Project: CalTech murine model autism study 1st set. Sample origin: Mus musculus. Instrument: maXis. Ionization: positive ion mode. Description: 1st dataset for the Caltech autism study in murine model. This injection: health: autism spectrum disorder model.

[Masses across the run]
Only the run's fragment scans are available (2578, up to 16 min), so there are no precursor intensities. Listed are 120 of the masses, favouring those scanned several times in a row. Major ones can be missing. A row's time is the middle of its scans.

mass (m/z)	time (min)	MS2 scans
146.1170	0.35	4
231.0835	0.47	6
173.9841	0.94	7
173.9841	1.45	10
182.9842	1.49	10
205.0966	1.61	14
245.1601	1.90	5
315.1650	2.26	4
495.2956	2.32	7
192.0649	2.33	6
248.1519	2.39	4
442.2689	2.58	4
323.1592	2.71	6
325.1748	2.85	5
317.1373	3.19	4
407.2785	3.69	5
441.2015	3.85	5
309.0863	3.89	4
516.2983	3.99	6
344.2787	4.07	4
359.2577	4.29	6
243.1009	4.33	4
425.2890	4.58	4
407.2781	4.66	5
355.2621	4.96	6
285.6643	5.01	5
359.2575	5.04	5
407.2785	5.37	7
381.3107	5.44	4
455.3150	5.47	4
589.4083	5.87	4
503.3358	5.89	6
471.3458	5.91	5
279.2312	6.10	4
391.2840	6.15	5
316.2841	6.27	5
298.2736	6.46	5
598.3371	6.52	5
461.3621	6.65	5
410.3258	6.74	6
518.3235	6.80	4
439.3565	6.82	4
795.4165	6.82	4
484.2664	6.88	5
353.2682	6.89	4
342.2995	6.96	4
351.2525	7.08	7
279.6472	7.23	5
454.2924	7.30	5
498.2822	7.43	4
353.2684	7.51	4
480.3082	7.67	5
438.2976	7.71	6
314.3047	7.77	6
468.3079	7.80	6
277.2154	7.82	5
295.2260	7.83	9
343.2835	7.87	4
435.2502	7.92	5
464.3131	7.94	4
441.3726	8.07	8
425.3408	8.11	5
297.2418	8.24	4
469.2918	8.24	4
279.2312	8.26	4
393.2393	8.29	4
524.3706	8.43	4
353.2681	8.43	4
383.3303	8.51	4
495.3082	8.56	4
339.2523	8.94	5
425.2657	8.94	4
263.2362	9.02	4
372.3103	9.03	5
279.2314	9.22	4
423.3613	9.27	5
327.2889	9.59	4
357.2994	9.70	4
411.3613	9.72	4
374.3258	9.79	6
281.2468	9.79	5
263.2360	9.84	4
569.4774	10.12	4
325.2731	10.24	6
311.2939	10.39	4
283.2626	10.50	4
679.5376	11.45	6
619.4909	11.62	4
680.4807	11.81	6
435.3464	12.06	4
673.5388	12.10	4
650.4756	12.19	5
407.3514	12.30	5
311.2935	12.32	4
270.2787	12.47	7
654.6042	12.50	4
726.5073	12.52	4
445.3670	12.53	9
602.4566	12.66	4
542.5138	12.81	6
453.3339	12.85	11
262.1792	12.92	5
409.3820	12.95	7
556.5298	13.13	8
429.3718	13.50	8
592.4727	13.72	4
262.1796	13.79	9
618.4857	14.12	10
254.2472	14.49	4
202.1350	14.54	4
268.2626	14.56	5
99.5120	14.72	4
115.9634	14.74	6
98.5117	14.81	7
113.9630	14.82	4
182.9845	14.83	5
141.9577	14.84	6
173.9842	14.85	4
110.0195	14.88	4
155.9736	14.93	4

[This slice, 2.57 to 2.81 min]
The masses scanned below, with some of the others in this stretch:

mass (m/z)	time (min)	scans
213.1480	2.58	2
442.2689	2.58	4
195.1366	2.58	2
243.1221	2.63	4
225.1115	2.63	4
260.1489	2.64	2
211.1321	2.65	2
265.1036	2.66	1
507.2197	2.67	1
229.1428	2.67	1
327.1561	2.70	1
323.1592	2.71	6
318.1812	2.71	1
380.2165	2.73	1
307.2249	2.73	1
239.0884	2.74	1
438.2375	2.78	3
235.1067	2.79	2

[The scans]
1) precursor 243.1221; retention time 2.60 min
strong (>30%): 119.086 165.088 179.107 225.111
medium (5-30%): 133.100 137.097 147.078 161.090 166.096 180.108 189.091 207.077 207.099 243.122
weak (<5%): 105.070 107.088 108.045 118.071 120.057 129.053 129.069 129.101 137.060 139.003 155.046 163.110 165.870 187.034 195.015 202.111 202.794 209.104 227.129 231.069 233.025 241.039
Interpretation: The ion is C12H19O5+. This ion alone may not settle the call. Confidence 0.98.
Assigned peaks:
- 243.122 precursor
- 225.111 C12H17O4+ (loss of H2O)
- 189.091 C12H13O2+ (loss of 3 H2O)
- 179.107 C11H15O2+ (loss of CH2O2 + H2O)
- 133.100 C10H13+
- 119.086 C9H11+

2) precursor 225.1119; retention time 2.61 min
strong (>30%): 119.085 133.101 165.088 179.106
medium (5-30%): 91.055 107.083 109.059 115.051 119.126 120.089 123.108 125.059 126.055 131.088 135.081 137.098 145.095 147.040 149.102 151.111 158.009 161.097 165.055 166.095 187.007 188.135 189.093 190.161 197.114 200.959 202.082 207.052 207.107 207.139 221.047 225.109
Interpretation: The ion is C12H17O4+. A better scan would help confirm this.

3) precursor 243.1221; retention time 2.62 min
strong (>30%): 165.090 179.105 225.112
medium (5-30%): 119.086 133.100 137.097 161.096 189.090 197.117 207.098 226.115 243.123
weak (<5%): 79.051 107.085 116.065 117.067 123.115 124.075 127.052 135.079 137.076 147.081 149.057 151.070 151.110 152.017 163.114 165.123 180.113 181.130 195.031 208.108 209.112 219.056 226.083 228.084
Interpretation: Ion C12H19O5+, likely [M+H]+ of C12H18O5; structure open. Confidence 0.97.
Possible structures for C12H18O5 [M+H]+ (probability):
- O=C(O)CCC12CCCCC1(O)OC(=O)CC2 0.10
- O=C(O)CCC1(CCC(=O)O)CCCCC1=O 0.09
- O=C(O)CCCCC1C(=O)CCC1CC(=O)O (in silico) 0.07
- CC1CCC(CC(=O)O)C(CCC(=O)O)C1=O 0.05
- 3-[3-(2-carboxyethyl)-2-oxocyclohexyl]propanoic acid, O=C(O)CCC1CCCC(CCC(=O)O)C1=O 0.04
- none of these 0.65
Assigned peaks:
- 243.123 precursor
- 197.117 C11H17O3+ (loss of CH2O2)
- 189.090 C12H13O2+ (loss of 3 H2O)
- 179.105 C11H15O2+ (loss of CH2O2 + H2O)
- 165.090 C10H13O2+ (loss of C2H6O3)
- 161.096 C11H13O+
- 133.100 C10H13+
- 119.086 C9H11+

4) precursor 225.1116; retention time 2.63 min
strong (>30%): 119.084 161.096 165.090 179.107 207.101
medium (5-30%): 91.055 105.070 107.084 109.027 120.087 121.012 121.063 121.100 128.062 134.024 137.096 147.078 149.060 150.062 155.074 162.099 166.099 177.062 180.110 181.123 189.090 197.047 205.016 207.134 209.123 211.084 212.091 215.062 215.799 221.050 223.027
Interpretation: Comes out with scan 3, and together they fit one molecule, C12H18O5, as [M+H]+ there and [M+H-H2O]+ here. The ion is then C12H17O4+.
Assigned peaks:
- 207.101 C12H15O3+ (loss of H2O)
- 189.090 C12H13O2+ (loss of 2 H2O)
- 165.090 C10H13O2+ (loss of C2H4O2)
- 161.096 C11H13O+ (loss of CH2O2 + H2O)
- 137.096 C9H13O+ (loss of C3H4O3)
- 119.084 C9H11+
- 109.027 C6H5O2+
- 105.070 C8H9+
- 91.055 C7H7+

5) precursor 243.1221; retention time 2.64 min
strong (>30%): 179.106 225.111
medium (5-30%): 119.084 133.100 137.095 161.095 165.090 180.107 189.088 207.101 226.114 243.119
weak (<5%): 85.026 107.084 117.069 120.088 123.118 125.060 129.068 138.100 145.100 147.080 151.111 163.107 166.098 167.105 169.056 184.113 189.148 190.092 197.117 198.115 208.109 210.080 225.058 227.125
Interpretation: The ion is C12H19O5+. Confidence 1.00.
Assigned peaks:
- 243.119 precursor
- 225.111 C12H17O4+ (loss of H2O)
- 207.101 C12H15O3+ (loss of 2 H2O)
- 179.106 C11H15O2+ (loss of CH2O2 + H2O)
- 165.090 C10H13O2+ (loss of C2H6O3)
- 161.095 C11H13O+
- 137.095 C9H13O+
- 133.100 C10H13+
- 119.084 C9H11+
- 117.069 C9H9+

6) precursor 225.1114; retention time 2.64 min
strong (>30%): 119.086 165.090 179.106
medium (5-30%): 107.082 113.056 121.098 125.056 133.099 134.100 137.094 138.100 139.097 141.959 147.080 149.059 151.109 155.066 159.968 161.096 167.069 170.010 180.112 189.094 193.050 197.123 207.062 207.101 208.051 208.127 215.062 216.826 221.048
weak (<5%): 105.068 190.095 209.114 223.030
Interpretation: Appears at about the same time as scan 3, and the two masses fit one molecule, C12H18O5, as [M+H]+ there and [M+H-H2O]+ here. So this ion is probably C12H17O4+.
Assigned peaks:
- 207.101 C12H15O3+ (loss of H2O)
- 179.106 C11H15O2+ (loss of CH2O2)
- 165.090 C10H13O2+ (loss of C2H4O2)
- 161.096 C11H13O+ (loss of CH2O2 + H2O)
- 149.059 C9H9O2+ (loss of C3H8O2)
- 147.080 C10H11O+ (loss of C2H6O3)
- 119.086 C9H11+

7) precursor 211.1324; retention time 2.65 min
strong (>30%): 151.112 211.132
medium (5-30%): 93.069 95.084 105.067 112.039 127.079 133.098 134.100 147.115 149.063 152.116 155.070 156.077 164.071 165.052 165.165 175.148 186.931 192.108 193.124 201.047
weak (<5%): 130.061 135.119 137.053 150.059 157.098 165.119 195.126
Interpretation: Ion C12H19O3+, likely [M+H]+ of C12H18O3; structure open.

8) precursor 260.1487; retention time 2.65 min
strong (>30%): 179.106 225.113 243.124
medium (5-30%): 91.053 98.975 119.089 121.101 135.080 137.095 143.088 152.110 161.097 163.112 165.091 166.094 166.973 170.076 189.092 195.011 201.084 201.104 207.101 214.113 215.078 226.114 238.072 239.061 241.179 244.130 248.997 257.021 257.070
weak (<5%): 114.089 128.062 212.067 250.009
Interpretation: Elutes with scan 3, and together they fit one molecule, C12H18O5, as [M+H]+ there and [M+NH4]+ here. The ion is then C12H22NO5+.

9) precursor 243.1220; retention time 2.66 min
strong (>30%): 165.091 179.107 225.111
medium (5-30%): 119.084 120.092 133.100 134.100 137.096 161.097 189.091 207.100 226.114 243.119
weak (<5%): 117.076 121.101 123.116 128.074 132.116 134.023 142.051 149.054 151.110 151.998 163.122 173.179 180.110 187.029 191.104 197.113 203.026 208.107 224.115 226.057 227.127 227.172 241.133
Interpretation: Ion C12H19O5+, likely [M+H]+ of C12H18O5; structure open. Confidence 0.96.
Possible structures for C12H18O5 [M+H]+ (probability):
- O=C(O)CCC12CCCCC1(O)OC(=O)CC2 0.10
- O=C(O)CCC1(CCC(=O)O)CCCCC1=O 0.09
- O=C(O)CCCCC1C(=O)CCC1CC(=O)O (in silico) 0.07
- CC1CCC(CC(=O)O)C(CCC(=O)O)C1=O 0.05
- 3-[3-(2-carboxyethyl)-2-oxocyclohexyl]propanoic acid, O=C(O)CCC1CCCC(CCC(=O)O)C1=O 0.04
- none of these 0.65
Assigned peaks:
- 243.119 precursor
- 225.111 C12H17O4+ (loss of H2O)
- 207.100 C12H15O3+ (loss of 2 H2O)
- 189.091 C12H13O2+ (loss of 3 H2O)
- 179.107 C11H15O2+ (loss of CH2O2 + H2O)
- 165.091 C10H13O2+ (loss of C2H6O3)
- 137.096 C9H13O+
- 133.100 C10H13+
- 119.084 C9H11+

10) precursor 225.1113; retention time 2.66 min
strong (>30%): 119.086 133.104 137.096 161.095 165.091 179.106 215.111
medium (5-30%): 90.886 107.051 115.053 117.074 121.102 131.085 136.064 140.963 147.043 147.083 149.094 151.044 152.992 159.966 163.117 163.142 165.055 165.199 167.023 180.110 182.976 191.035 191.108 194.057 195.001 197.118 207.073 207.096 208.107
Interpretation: Appears at about the same time as scan 3, and the two masses fit one molecule, C12H18O5, as [M+H]+ there and [M+H-H2O]+ here. The ion is then C12H17O4+.

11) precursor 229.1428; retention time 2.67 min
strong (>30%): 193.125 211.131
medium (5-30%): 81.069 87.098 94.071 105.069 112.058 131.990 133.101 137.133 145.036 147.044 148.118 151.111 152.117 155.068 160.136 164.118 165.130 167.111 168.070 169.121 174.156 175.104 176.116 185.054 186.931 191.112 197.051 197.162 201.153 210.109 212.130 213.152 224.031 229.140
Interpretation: The ion is C12H21O4+.

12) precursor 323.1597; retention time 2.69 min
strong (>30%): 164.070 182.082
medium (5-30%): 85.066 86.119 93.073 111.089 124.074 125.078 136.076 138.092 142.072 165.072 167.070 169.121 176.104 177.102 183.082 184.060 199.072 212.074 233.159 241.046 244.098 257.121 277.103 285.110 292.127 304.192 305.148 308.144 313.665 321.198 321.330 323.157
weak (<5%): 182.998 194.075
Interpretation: Best ion formula, uncertain: C16H23N2O5+.

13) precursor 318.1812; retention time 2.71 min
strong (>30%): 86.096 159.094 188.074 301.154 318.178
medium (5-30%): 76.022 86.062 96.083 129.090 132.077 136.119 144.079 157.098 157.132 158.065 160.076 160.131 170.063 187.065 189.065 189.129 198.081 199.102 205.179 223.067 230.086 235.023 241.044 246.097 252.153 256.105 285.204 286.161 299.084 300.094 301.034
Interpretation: Best ion formula, uncertain: C17H24N3O3+. Much of the strong signal is not assigned to this ion.

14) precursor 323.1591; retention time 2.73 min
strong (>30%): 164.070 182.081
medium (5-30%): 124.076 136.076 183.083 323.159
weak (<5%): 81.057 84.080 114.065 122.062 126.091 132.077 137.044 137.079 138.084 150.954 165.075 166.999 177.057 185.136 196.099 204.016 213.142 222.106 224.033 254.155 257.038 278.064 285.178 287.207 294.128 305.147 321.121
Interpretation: Best ion formula, uncertain: C16H23N2O5+. Confidence 0.51.
Assigned peaks:
- 323.159 precursor
- 182.081 C9H12NO3+
- 164.070 C9H10NO2+
- 136.076 C8H10NO+

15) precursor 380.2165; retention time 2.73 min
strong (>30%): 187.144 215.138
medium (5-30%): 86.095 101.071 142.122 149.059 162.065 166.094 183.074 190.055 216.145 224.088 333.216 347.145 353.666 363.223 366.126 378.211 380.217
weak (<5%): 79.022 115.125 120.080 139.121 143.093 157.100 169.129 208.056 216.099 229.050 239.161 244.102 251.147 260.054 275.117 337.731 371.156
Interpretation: Best ion formula, uncertain: C19H30N3O5+. Confidence 0.58.
Possible structures for C19H29N3O5 [M+H]+ (probability):
- Thr-Ile-Phe, CCC(C)C(NC(=O)C(N)C(C)O)C(=O)NC(Cc1ccccc1)C(=O)O 0.16
- Thr-Leu-Phe, CC(C)CC(NC(=O)C(N)C(C)O)C(=O)NC(Cc1ccccc1)C(=O)O 0.05
- none of these 0.79
Assigned peaks:
- 380.217 precursor
- 215.138 C10H19N2O3+
- 187.144 C9H19N2O2+
- 162.065 C8H8N3O+
- 157.100 C12H13+
- 149.059 C9H9O2+
- 142.122 C8H16NO+
- 120.080 C8H10N+
- 101.071 C4H9N2O+
- 86.095 C5H12N+

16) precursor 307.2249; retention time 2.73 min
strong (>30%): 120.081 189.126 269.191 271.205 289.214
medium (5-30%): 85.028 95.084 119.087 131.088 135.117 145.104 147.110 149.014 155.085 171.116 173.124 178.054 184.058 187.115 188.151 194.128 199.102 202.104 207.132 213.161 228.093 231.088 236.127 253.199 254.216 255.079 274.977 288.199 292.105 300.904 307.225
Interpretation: Mass differences fit H2O to 289.214. Low-mass fragments fit 95.084 C7H11+, 85.028 C4H5O2+.

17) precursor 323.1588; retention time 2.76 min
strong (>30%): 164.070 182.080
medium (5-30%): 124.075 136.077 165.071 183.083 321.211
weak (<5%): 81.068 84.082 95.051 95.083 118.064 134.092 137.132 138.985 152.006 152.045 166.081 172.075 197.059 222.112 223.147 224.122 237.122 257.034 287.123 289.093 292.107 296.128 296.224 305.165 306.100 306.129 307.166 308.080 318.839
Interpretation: Best ion formula, uncertain: C16H23N2O5+. A better scan would help confirm this. Confidence 0.71.
Assigned peaks:
- 182.080 C9H12NO3+
- 164.070 C9H10NO2+
- 124.075 C7H10NO+

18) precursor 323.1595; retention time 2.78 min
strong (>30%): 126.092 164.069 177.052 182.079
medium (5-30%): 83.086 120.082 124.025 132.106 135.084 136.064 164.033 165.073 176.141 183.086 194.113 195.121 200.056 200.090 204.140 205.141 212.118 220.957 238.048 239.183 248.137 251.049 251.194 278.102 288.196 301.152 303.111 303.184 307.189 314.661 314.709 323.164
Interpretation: Best ion formula, uncertain: C16H23N2O5+.

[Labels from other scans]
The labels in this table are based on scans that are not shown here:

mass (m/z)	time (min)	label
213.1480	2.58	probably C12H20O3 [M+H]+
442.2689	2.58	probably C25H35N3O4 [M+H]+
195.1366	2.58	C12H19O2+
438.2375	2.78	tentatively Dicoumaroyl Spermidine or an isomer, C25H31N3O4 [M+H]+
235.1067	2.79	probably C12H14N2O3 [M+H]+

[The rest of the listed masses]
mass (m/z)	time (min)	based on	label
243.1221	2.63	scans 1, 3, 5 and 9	probably C12H18O5 [M+H]+
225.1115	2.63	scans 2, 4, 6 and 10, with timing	probably [M+H-H2O]+ of the molecule that gives 243.1221 (C12H18O5)
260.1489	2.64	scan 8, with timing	probably [M+NH4]+ of the molecule that gives 243.1221 (C12H18O5)
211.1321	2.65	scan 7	probably C12H18O3 [M+H]+
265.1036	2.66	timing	probably [M+Na]+ of the molecule that gives 243.1221 (C12H18O5)
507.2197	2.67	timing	probably [2M+Na]+ of the molecule that gives 243.1221 (C12H18O5)
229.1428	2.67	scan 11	probably C12H21O4+
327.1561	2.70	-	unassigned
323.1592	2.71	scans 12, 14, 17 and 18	tentatively C16H23N2O5+
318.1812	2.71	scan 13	tentatively C17H24N3O3+ (the spectrum may be mixed)
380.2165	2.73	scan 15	tentatively C19H30N3O5+
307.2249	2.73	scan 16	unassigned
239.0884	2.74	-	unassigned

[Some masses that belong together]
- At 2.63 min, 5 masses probably come from one molecule, C12H18O5: 243.1221 [M+H]+, 265.1036 [M+Na]+, 260.1489 [M+NH4]+, 225.1115 [M+H-H2O]+ and 507.2197 [2M+Na]+.